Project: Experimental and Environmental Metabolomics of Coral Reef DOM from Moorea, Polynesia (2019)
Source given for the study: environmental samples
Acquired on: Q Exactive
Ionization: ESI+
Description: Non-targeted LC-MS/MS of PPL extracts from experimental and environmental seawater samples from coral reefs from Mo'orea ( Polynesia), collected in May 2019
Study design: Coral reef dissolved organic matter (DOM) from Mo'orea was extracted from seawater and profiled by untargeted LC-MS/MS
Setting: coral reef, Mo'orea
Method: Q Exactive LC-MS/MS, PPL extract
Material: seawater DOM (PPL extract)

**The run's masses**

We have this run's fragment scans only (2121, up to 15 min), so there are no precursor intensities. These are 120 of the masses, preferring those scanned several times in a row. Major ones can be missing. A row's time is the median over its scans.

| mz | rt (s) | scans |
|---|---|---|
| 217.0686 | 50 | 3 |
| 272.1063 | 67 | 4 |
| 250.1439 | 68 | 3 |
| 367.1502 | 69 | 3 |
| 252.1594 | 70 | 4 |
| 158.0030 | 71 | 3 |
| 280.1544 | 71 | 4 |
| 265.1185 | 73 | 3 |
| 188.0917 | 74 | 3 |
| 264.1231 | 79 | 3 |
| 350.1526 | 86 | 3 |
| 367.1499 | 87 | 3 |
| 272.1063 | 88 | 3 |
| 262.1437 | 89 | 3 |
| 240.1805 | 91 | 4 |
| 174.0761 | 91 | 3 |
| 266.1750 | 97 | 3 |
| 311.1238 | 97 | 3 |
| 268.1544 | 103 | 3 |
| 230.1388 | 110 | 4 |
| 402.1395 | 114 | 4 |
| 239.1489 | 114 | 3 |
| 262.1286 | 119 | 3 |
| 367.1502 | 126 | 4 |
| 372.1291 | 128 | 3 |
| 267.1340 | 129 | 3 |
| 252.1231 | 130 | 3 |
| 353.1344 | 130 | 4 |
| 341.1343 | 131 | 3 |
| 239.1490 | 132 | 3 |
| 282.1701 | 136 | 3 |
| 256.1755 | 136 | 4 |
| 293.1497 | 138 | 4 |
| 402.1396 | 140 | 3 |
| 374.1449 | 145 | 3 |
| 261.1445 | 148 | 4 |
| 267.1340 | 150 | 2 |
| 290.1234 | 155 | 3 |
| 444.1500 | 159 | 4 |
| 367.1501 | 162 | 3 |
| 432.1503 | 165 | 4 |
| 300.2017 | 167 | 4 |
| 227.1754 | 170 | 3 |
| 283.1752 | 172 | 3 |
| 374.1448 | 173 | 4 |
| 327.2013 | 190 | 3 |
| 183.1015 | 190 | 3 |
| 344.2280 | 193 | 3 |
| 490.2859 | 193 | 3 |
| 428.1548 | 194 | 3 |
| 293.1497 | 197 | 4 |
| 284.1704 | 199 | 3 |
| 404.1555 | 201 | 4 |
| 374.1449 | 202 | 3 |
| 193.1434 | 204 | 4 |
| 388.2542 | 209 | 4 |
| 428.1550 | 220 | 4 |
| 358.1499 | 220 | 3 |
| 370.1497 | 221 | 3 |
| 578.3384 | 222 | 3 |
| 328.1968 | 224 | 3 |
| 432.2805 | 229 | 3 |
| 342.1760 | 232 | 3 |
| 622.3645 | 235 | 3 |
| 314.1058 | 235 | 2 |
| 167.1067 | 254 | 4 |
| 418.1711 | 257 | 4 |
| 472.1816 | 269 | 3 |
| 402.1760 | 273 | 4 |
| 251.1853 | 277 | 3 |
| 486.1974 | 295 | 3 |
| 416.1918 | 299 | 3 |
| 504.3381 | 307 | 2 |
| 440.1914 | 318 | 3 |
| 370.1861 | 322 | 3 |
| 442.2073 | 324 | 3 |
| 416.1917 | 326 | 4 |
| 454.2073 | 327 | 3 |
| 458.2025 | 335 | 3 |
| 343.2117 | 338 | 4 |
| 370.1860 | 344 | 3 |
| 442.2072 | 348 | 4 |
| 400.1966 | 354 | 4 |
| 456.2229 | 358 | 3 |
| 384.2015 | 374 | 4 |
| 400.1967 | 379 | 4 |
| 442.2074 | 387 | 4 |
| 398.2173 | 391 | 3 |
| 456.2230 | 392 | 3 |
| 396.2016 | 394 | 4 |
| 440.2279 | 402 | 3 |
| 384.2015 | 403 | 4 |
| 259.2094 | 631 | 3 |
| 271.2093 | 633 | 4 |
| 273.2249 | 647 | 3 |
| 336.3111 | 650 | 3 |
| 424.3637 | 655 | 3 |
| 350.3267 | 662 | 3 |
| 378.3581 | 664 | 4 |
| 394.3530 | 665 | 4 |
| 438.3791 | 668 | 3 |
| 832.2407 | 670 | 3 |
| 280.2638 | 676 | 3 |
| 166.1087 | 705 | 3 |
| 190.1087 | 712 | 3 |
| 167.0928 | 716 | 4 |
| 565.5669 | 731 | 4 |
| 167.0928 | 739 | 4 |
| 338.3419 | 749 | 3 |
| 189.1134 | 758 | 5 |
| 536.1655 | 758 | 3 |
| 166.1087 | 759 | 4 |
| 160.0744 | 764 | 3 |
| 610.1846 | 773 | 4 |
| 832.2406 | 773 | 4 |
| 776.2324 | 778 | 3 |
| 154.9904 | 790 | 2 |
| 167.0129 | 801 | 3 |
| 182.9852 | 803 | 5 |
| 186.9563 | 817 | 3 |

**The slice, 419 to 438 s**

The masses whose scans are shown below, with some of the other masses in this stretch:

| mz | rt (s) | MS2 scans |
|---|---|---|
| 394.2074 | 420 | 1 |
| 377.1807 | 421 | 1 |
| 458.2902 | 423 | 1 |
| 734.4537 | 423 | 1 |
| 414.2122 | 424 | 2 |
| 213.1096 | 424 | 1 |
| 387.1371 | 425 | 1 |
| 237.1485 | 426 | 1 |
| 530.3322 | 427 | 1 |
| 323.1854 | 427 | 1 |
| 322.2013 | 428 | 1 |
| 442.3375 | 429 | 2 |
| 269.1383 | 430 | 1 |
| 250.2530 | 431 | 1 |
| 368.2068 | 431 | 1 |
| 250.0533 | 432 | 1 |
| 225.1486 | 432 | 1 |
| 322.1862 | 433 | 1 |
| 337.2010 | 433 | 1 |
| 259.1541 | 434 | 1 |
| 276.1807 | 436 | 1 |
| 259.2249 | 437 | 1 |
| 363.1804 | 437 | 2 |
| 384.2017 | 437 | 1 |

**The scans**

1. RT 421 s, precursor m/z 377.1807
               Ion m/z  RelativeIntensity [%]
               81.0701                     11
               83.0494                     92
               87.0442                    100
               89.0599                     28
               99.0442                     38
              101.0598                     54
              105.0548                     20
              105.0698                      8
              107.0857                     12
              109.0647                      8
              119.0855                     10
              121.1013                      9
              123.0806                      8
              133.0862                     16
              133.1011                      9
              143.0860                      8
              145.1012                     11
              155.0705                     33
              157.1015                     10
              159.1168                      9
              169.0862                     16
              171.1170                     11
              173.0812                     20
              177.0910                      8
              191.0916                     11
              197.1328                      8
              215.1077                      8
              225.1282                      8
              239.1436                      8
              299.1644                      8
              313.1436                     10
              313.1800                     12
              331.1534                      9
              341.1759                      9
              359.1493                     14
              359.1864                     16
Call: Ion C17H29O9+, likely [M+H]+ of C17H28O9; structure open.
Peak assignments: 225.1282 C16H17O+; 215.1077 C14H15O2+; 197.1328 C15H17+; 191.0916 C8H15O5+; 177.0910 C11H13O2+; 173.0812 C8H13O4+; 171.1170 C13H15+; 169.0862 C9H13O3+; 159.1168 C12H15+; 157.1015 C12H13+; 155.0705 C8H11O3+; 145.1012 C11H13+; 143.0860 C11H11+; 133.1011 C10H13+; 133.0862 C6H13O3+; 123.0806 C8H11O+; 121.1013 C9H13+; 119.0855 C9H11+; 109.0647 C7H9O+; 107.0857 C8H11+; 105.0698 C8H9+; 105.0548 C4H9O3+; 101.0598 C5H9O2+; 99.0442 C5H7O2+; 89.0599 C4H9O2+; 87.0442 C4H7O2+; 83.0494 C5H7O+; 81.0701 C6H9+

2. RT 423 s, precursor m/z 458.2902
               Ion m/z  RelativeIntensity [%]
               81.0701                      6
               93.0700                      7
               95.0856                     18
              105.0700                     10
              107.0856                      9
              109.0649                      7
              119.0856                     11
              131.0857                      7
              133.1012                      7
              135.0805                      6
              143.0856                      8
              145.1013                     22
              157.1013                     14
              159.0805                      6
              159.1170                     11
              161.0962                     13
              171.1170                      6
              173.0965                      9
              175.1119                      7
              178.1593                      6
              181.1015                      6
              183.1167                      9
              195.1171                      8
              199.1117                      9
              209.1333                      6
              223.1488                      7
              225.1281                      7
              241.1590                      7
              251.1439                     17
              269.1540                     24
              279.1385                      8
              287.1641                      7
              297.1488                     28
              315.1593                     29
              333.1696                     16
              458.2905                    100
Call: The ion is C27H40NO5+.
Peak assignments: 458.2905 precursor; 333.1696 C19H25O5+; 315.1593 C19H23O4+; 297.1488 C19H21O3+; 287.1641 C18H23O3+; 269.1540 C18H21O2+; 251.1439 C18H19O+; 241.1590 C17H21O+; 225.1281 C16H17O+; 223.1488 C17H19+; 209.1333 C16H17+; 199.1117 C14H15O+; 195.1171 C15H15+; 183.1167 C14H15+; 181.1015 C14H13+; 178.1593 C12H20N+; 175.1119 C12H15O+; 173.0965 C12H13O+; 171.1170 C13H15+; 161.0962 C11H13O+; 159.1170 C12H15+; 159.0805 C11H11O+; 157.1013 C12H13+; 145.1013 C11H13+; 143.0856 C11H11+; 135.0805 C9H11O+; 133.1012 C10H13+; 131.0857 C10H11+; 119.0856 C9H11+; 109.0649 C7H9O+; 107.0856 C8H11+; 105.0700 C8H9+; 95.0856 C7H11+; 93.0700 C7H9+; 81.0701 C6H9+

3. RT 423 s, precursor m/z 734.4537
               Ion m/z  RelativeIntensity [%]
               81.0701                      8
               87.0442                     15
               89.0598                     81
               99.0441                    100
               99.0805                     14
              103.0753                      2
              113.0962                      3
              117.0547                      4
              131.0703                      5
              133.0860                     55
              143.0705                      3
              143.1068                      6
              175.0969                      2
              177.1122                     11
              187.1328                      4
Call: Ion C33H68NO16+, likely [M+NH4]+ of C33H64O16; structure open.
Peak assignments: 187.1328 C10H19O3+; 177.1122 C8H17O4+; 143.1068 C8H15O2+; 133.0860 C6H13O3+; 131.0703 C6H11O3+; 99.0805 C6H11O+; 99.0441 C5H7O2+; 89.0598 C4H9O2+; 87.0442 C4H7O2+; 81.0701 C6H9+

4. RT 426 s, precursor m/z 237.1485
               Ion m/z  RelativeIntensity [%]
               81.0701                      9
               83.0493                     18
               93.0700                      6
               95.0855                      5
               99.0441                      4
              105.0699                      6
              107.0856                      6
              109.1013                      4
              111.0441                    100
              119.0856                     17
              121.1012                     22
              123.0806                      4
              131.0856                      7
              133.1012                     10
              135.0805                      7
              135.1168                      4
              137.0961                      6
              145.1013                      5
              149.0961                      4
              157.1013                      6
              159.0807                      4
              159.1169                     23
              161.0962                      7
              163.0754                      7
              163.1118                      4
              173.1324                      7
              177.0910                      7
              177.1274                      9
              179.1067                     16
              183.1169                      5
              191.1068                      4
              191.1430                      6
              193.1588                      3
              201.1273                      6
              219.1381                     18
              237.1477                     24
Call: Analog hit: 7-methylidene-10-oxo-4-propan-2-ylundec-5-enoic acid | C=C(C=CC(CCC(=O)O)C(C)C)CCC(C)=O | [M+H]+ | delta -16.0313 | -CH4. (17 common, 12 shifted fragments) That gives C14H20O3 ([M+H]+). Treat the relationship as a lead only.
Peak assignments: 237.1477 precursor; 219.1381 C14H19O2+ (loss of H2O); 201.1273 C14H17O+ (loss of 2 H2O); 193.1588 C13H21O+ (loss of CO2); 183.1169 C14H15+ (loss of 3 H2O); 179.1067 C11H15O2+ (loss of C3H6O); 177.1274 C12H17O+ (loss of C2H4O2); 173.1324 C13H17+ (loss of CH2O2 + H2O); 163.0754 C10H11O2+ (loss of C4H10O); 161.0962 C11H13O+ (loss of C3H8O2); 159.1169 C12H15+ (loss of C2H6O3); 159.0807 C11H11O+; 157.1013 C12H13+; 137.0961 C9H13O+; 135.1168 C10H15+; 133.1012 C10H13+; 131.0856 C10H11+; 123.0806 C8H11O+; 121.1012 C9H13+; 119.0856 C9H11+; 111.0441 C6H7O2+; 109.1013 C8H13+; 107.0856 C8H11+; 105.0699 C8H9+; 99.0441 C5H7O2+; 95.0855 C7H11+; 93.0700 C7H9+; 81.0701 C6H9+

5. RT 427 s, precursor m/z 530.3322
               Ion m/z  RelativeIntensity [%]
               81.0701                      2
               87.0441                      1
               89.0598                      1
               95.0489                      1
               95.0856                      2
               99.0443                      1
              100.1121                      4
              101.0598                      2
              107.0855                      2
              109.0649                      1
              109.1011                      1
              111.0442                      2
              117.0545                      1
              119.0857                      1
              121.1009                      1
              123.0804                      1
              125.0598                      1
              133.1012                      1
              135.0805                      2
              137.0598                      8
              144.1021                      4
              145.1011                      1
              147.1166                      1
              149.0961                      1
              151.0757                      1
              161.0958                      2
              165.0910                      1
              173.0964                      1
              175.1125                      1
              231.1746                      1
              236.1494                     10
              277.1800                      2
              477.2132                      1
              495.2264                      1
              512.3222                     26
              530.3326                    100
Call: Best ion formula, uncertain: C27H48NO9+.
Peak assignments: 530.3326 precursor; 512.3222 C27H46NO8+ (loss of H2O); 277.1800 C17H25O3+; 236.1494 C10H22NO5+; 231.1746 C16H23O+; 175.1125 C12H15O+; 165.0910 C10H13O2+; 161.0958 C11H13O+; 149.0961 C10H13O+; 147.1166 C11H15+; 144.1021 C7H14NO2+; 137.0598 C8H9O2+; 135.0805 C9H11O+; 133.1012 C10H13+; 123.0804 C8H11O+; 121.1009 C9H13+; 119.0857 C9H11+; 111.0442 C6H7O2+; 109.1011 C8H13+; 109.0649 C7H9O+; 107.0855 C8H11+; 101.0598 C5H9O2+; 100.1121 C6H14N+; 99.0443 C5H7O2+; 95.0856 C7H11+; 95.0489 C6H7O+; 89.0598 C4H9O2+; 87.0441 C4H7O2+; 81.0701 C6H9+

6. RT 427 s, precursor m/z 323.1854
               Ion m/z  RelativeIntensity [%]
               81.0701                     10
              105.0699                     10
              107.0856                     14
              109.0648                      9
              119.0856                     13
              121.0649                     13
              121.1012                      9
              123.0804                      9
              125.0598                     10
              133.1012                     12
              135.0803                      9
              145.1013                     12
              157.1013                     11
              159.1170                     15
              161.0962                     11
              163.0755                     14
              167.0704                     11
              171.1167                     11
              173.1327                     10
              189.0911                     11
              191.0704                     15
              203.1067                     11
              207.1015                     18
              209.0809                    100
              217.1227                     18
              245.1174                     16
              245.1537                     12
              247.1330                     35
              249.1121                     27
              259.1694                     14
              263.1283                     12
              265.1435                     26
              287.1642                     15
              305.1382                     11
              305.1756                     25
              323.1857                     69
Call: The ion is C18H27O5+.
Peak assignments: 323.1857 precursor; 305.1756 C18H25O4+ (loss of H2O); 287.1642 C18H23O3+ (loss of 2 H2O); 265.1435 C15H21O4+ (loss of C3H6O); 263.1283 C15H19O4+ (loss of C3H8O); 259.1694 C17H23O2+ (loss of CH2O2 + H2O); 249.1121 C14H17O4+ (loss of C4H10O); 247.1330 C15H19O3+ (loss of C3H8O2); 245.1537 C16H21O2+ (loss of C2H6O3); 245.1174 C15H17O3+; 217.1227 C14H17O2+; 209.0809 C11H13O4+; 207.1015 C12H15O3+; 203.1067 C13H15O2+; 191.0704 C11H11O3+; 189.0911 C12H13O2+; 173.1327 C13H17+; 171.1167 C13H15+; 167.0704 C9H11O3+; 163.0755 C10H11O2+; 161.0962 C11H13O+; 159.1170 C12H15+; 157.1013 C12H13+; 145.1013 C11H13+; 135.0803 C9H11O+; 133.1012 C10H13+; 125.0598 C7H9O2+; 123.0804 C8H11O+; 121.1012 C9H13+; 121.0649 C8H9O+; 119.0856 C9H11+; 109.0648 C7H9O+; 107.0856 C8H11+; 105.0699 C8H9+; 81.0701 C6H9+

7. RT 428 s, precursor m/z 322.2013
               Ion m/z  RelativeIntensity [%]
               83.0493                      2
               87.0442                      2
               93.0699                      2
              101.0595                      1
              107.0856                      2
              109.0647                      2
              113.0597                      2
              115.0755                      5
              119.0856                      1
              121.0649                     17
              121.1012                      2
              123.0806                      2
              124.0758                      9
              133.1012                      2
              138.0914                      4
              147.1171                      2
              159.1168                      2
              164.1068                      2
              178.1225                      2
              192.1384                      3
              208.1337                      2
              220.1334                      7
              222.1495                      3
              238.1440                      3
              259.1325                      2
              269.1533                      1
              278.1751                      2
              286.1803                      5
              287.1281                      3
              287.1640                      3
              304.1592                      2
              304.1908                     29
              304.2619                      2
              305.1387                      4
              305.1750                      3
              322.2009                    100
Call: The ion is C18H28NO4+.
Peak assignments: 322.2009 precursor; 305.1750 C18H25O4+ (loss of NH3); 304.1908 C18H26NO3+ (loss of H2O); 287.1640 C18H23O3+ (loss of H2O + NH3); 286.1803 C18H24NO2+ (loss of 2 H2O); 278.1751 C16H24NO3+ (loss of C2H4O); 269.1533 C18H21O2+ (loss of 2 H2O + NH3); 259.1325 C16H19O3+; 238.1440 C13H20NO3+ (loss of C5H8O); 222.1495 C13H20NO2+; 220.1334 C13H18NO2+; 208.1337 C12H18NO2+; 192.1384 C12H18NO+; 178.1225 C11H16NO+; 164.1068 C10H14NO+; 159.1168 C12H15+; 147.1171 C11H15+; 138.0914 C8H12NO+; 133.1012 C10H13+; 124.0758 C7H10NO+; 123.0806 C8H11O+; 121.1012 C9H13+; 121.0649 C8H9O+; 119.0856 C9H11+; 115.0755 C6H11O2+; 113.0597 C6H9O2+; 109.0647 C7H9O+; 107.0856 C8H11+; 101.0595 C5H9O2+; 93.0699 C7H9+; 87.0442 C4H7O2+; 83.0493 C5H7O+

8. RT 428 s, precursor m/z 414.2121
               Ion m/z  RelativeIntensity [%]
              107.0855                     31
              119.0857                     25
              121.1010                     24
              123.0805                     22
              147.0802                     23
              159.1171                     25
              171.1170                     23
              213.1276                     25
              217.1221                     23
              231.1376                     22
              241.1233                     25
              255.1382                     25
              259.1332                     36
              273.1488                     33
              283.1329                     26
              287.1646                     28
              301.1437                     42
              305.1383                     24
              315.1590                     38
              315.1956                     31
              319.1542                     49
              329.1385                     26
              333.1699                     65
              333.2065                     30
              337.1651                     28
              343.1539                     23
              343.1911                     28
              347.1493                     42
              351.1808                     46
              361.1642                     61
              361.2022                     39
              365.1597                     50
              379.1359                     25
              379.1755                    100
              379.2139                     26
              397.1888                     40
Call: Ion C20H32NO8+, likely [M+NH4]+ of C20H28O8; structure open.
Peak assignments: 379.1755 C20H27O7+ (loss of H2O + NH3); 365.1597 C19H25O7+; 361.1642 C20H25O6+ (loss of 2 H2O + NH3); 351.1808 C19H27O6+ (loss of CH5NO2); 347.1493 C19H23O6+; 343.1539 C20H23O5+; 337.1651 C18H25O6+ (loss of C2H7NO2); 333.1699 C19H25O5+; 329.1385 C19H21O5+; 319.1542 C18H23O5+; 315.1590 C19H23O4+; 305.1383 C17H21O5+; 301.1437 C18H21O4+; 287.1646 C18H23O3+; 283.1329 C18H19O3+; 273.1488 C17H21O3+; 255.1382 C17H19O2+; 231.1376 C15H19O2+; 217.1221 C14H17O2+; 213.1276 C15H17O+; 171.1170 C13H15+; 159.1171 C12H15+; 147.0802 C10H11O+; 123.0805 C8H11O+; 121.1010 C9H13+; 119.0857 C9H11+; 107.0855 C8H11+

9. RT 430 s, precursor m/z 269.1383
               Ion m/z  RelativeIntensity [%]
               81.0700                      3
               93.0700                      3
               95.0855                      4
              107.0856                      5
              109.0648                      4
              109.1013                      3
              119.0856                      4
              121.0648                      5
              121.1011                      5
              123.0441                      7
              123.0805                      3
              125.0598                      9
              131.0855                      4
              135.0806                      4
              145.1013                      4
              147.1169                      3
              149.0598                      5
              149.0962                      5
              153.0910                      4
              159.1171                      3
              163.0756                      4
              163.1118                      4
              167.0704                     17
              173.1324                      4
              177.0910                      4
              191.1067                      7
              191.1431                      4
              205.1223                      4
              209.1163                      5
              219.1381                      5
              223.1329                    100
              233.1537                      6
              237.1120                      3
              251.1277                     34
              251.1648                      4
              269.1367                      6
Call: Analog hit: a known compound | CC(C(=O)O)=C1CCC2(C)CCC(O)C(C)C2C1=O | [M+H]+ | delta +1.9793 | +O -CH2. 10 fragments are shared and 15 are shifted. That gives C14H20O5 ([M+H]+). The formula is firmer than the structure.
Peak assignments: 269.1367 precursor; 251.1277 C14H19O4+ (loss of H2O); 223.1329 C13H19O3+ (loss of CH2O2); 205.1223 C13H17O2+ (loss of CH2O2 + H2O); 191.1067 C12H15O2+ (loss of C2H6O3); 177.0910 C11H13O2+ (loss of C3H8O3); 163.1118 C11H15O+; 163.0756 C10H11O2+; 159.1171 C12H15+; 149.0962 C10H13O+; 149.0598 C9H9O2+; 147.1169 C11H15+; 145.1013 C11H13+; 135.0806 C9H11O+; 131.0855 C10H11+; 125.0598 C7H9O2+; 123.0805 C8H11O+; 123.0441 C7H7O2+; 121.1011 C9H13+; 121.0648 C8H9O+; 119.0856 C9H11+; 109.1013 C8H13+; 109.0648 C7H9O+; 107.0856 C8H11+; 95.0855 C7H11+; 93.0700 C7H9+; 81.0700 C6H9+

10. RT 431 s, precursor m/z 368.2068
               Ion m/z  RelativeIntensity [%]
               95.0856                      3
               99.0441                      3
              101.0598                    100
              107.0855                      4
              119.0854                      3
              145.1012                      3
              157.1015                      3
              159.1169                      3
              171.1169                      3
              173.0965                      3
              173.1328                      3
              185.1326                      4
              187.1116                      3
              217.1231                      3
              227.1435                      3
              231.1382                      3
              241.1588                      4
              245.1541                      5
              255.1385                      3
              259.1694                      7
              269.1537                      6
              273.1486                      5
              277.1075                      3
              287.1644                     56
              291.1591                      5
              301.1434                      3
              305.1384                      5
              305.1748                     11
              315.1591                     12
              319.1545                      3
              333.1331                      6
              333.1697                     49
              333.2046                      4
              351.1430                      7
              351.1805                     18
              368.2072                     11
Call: Ion C19H30NO6+, likely [M+NH4]+ of C19H26O6; structure open.
Peak assignments: 368.2072 precursor; 351.1805 C19H27O6+ (loss of NH3); 333.1697 C19H25O5+ (loss of H2O + NH3); 315.1591 C19H23O4+ (loss of 2 H2O + NH3); 305.1748 C18H25O4+ (loss of CH5NO2); 305.1384 C17H21O5+; 291.1591 C17H23O4+ (loss of C2H7NO2); 287.1644 C18H23O3+; 273.1486 C17H21O3+; 269.1537 C18H21O2+; 259.1694 C17H23O2+; 245.1541 C16H21O2+; 101.0598 C5H9O2+

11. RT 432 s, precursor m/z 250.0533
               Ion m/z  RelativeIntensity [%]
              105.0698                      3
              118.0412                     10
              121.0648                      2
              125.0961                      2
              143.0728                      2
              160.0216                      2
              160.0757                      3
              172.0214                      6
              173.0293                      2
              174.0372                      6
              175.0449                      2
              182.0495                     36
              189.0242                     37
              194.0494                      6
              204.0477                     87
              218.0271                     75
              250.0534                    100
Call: Best ion formula, uncertain: C12H12NO3S+.
Peak assignments: 250.0534 precursor; 218.0271 C11H8NO2S+ (loss of CH4O); 204.0477 C11H10NOS+ (loss of CH2O2); 189.0242 C10H7NOS+•; 174.0372 C10H8NS+ (loss of C2H4O3); 172.0214 C10H6NS+ (loss of C2H6O3); 118.0412 C8H6O+•

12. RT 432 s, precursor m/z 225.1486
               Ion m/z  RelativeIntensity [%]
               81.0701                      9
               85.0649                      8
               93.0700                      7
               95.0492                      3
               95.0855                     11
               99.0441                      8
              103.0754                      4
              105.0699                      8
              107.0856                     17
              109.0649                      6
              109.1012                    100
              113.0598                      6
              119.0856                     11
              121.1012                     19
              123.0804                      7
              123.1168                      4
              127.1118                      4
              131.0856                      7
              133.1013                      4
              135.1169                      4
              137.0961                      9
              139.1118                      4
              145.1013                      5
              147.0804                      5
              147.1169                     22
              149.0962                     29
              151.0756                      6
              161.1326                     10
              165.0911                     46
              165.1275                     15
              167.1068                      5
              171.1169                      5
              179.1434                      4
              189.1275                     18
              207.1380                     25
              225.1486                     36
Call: Ion C13H21O3+, likely [M+H]+ of C13H20O3; structure open.
Peak assignments: 225.1486 precursor; 207.1380 C13H19O2+ (loss of H2O); 189.1275 C13H17O+ (loss of 2 H2O); 179.1434 C12H19O+ (loss of CH2O2); 171.1169 C13H15+ (loss of 3 H2O); 167.1068 C10H15O2+ (loss of C3H6O); 165.1275 C11H17O+ (loss of C2H4O2); 165.0911 C10H13O2+ (loss of C3H8O); 161.1326 C12H17+ (loss of CH2O2 + H2O); 151.0756 C9H11O2+ (loss of C4H10O); 149.0962 C10H13O+ (loss of C3H8O2); 147.1169 C11H15+ (loss of C2H6O3); 147.0804 C10H11O+; 145.1013 C11H13+; 139.1118 C9H15O+ (loss of C4H6O2); 137.0961 C9H13O+ (loss of C4H8O2); 133.1013 C10H13+ (loss of C3H8O3); 131.0856 C10H11+; 127.1118 C8H15O+ (loss of C5H6O2); 123.0804 C8H11O+; 121.1012 C9H13+; 119.0856 C9H11+; 113.0598 C6H9O2+; 109.1012 C8H13+; 109.0649 C7H9O+; 107.0856 C8H11+; 105.0699 C8H9+; 99.0441 C5H7O2+; 95.0855 C7H11+; 93.0700 C7H9+; 85.0649 C5H9O+; 81.0701 C6H9+

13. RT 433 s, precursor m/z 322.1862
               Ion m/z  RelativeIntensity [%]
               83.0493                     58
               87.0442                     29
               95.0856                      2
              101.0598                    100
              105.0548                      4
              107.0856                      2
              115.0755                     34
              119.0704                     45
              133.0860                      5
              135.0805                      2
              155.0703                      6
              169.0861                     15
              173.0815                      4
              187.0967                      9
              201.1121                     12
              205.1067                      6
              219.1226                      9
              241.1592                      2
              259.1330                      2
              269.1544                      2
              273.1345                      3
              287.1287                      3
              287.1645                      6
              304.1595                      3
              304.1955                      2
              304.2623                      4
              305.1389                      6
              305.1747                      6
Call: Ion C14H28NO7+, likely [M+NH4]+ of C14H24O7; structure open.
Peak assignments: 219.1226 C10H19O5+; 205.1067 C9H17O5+; 201.1121 C10H17O4+; 187.0967 C9H15O4+; 173.0815 C8H13O4+; 169.0861 C9H13O3+; 155.0703 C8H11O3+; 133.0860 C6H13O3+; 119.0704 C5H11O3+; 115.0755 C6H11O2+; 105.0548 C4H9O3+; 101.0598 C5H9O2+; 87.0442 C4H7O2+; 83.0493 C5H7O+

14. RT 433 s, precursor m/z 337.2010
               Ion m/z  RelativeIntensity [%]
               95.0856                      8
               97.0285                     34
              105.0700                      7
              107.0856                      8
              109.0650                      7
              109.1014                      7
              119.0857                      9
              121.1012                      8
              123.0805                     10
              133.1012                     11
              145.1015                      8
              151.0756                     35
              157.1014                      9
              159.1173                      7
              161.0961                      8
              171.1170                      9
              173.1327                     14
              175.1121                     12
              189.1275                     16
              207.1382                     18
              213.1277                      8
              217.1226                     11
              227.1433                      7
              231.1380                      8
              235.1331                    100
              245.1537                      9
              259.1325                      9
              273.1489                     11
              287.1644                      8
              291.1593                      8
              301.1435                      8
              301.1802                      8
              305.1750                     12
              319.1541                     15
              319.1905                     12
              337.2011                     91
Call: The ion is C19H29O5+.
Peak assignments: 337.2011 precursor; 319.1905 C19H27O4+ (loss of H2O); 305.1750 C18H25O4+ (loss of CH4O); 301.1802 C19H25O3+ (loss of 2 H2O); 291.1593 C17H23O4+ (loss of C2H6O); 287.1644 C18H23O3+; 273.1489 C17H21O3+; 259.1325 C16H19O3+; 245.1537 C16H21O2+ (loss of C3H8O3); 235.1331 C14H19O3+; 231.1380 C15H19O2+; 227.1433 C16H19O+; 217.1226 C14H17O2+; 207.1382 C13H19O2+; 189.1275 C13H17O+; 175.1121 C12H15O+; 173.1327 C13H17+; 171.1170 C13H15+; 161.0961 C11H13O+; 159.1173 C12H15+; 157.1014 C12H13+; 151.0756 C9H11O2+; 145.1015 C11H13+; 133.1012 C10H13+; 123.0805 C8H11O+; 121.1012 C9H13+; 119.0857 C9H11+; 109.1014 C8H13+; 109.0650 C7H9O+; 107.0856 C8H11+; 105.0700 C8H9+; 97.0285 C5H5O2+; 95.0856 C7H11+

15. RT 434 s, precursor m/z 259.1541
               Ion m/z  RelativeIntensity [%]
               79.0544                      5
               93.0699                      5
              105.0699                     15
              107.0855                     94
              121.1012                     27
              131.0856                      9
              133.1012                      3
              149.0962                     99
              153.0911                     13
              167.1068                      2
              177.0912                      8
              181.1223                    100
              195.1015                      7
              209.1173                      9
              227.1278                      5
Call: Ion C13H23O5+, likely [M+H]+ of C13H22O5; structure open.
Peak assignments: 227.1278 C12H19O4+ (loss of CH4O); 209.1173 C12H17O3+; 195.1015 C11H15O3+; 181.1223 C11H17O2+ (loss of C2H6O3); 177.0912 C11H13O2+; 153.0911 C9H13O2+; 149.0962 C10H13O+; 131.0856 C10H11+; 121.1012 C9H13+; 107.0855 C8H11+; 105.0699 C8H9+; 93.0699 C7H9+; 79.0544 C6H7+

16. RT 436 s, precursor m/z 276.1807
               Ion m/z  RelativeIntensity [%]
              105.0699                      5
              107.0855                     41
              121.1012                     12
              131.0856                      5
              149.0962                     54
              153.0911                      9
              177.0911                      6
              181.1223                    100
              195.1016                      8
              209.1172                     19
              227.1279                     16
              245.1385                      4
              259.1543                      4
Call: Comes out with scan 15, and the two masses fit one molecule, C13H22O5, as [M+H]+ there and [M+NH4]+ here. So this ion is probably C13H26NO5+.
Peak assignments: 245.1385 C12H21O5+ (loss of CH5N); 227.1279 C12H19O4+; 209.1172 C12H17O3+; 195.1016 C11H15O3+; 181.1223 C11H17O2+; 177.0911 C11H13O2+; 149.0962 C10H13O+; 131.0856 C10H11+; 121.1012 C9H13+; 107.0855 C8H11+; 105.0699 C8H9+

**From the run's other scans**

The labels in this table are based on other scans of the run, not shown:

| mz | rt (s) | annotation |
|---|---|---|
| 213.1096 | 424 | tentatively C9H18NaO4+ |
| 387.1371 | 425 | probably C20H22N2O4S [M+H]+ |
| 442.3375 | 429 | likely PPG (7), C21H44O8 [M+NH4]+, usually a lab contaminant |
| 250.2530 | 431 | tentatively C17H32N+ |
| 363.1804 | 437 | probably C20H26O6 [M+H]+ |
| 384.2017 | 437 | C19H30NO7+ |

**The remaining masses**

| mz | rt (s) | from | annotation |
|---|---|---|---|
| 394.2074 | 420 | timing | probably [M+NH4]+ of the molecule that gives 377.1807 (C17H28O9) |
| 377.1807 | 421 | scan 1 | probably C17H28O9 [M+H]+ |
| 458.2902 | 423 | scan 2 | C27H40NO5+ |
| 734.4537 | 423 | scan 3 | probably C33H64O16 [M+NH4]+, in a PEG-type series, so probably a contaminant |
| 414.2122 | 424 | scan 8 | probably C20H28O8 [M+NH4]+ |
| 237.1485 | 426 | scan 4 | probably C14H20O3 [M+H]+ |
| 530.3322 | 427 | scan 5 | tentatively C27H48NO9+ |
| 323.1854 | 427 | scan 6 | C18H27O5+ |
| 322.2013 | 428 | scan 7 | C18H28NO4+ |
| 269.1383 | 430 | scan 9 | probably C14H20O5 [M+H]+ |
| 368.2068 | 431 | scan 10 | probably C19H26O6 [M+NH4]+ |
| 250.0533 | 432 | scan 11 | tentatively C12H12NO3S+ |
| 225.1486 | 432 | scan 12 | probably C13H20O3 [M+H]+ |
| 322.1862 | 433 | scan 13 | probably C14H24O7 [M+NH4]+ |
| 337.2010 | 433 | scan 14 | C19H29O5+ |
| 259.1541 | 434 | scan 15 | probably C13H22O5 [M+H]+ |
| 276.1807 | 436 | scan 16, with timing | probably [M+NH4]+ of the molecule that gives 259.1541 (C13H22O5) |
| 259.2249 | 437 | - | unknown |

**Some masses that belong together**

- At 421 s, 2 masses probably come from one molecule, C17H28O9: 377.1807 [M+H]+ and 394.2074 [M+NH4]+.
- At 434 s, 2 masses probably come from one molecule, C13H22O5: 259.1541 [M+H]+ and 276.1807 [M+NH4]+.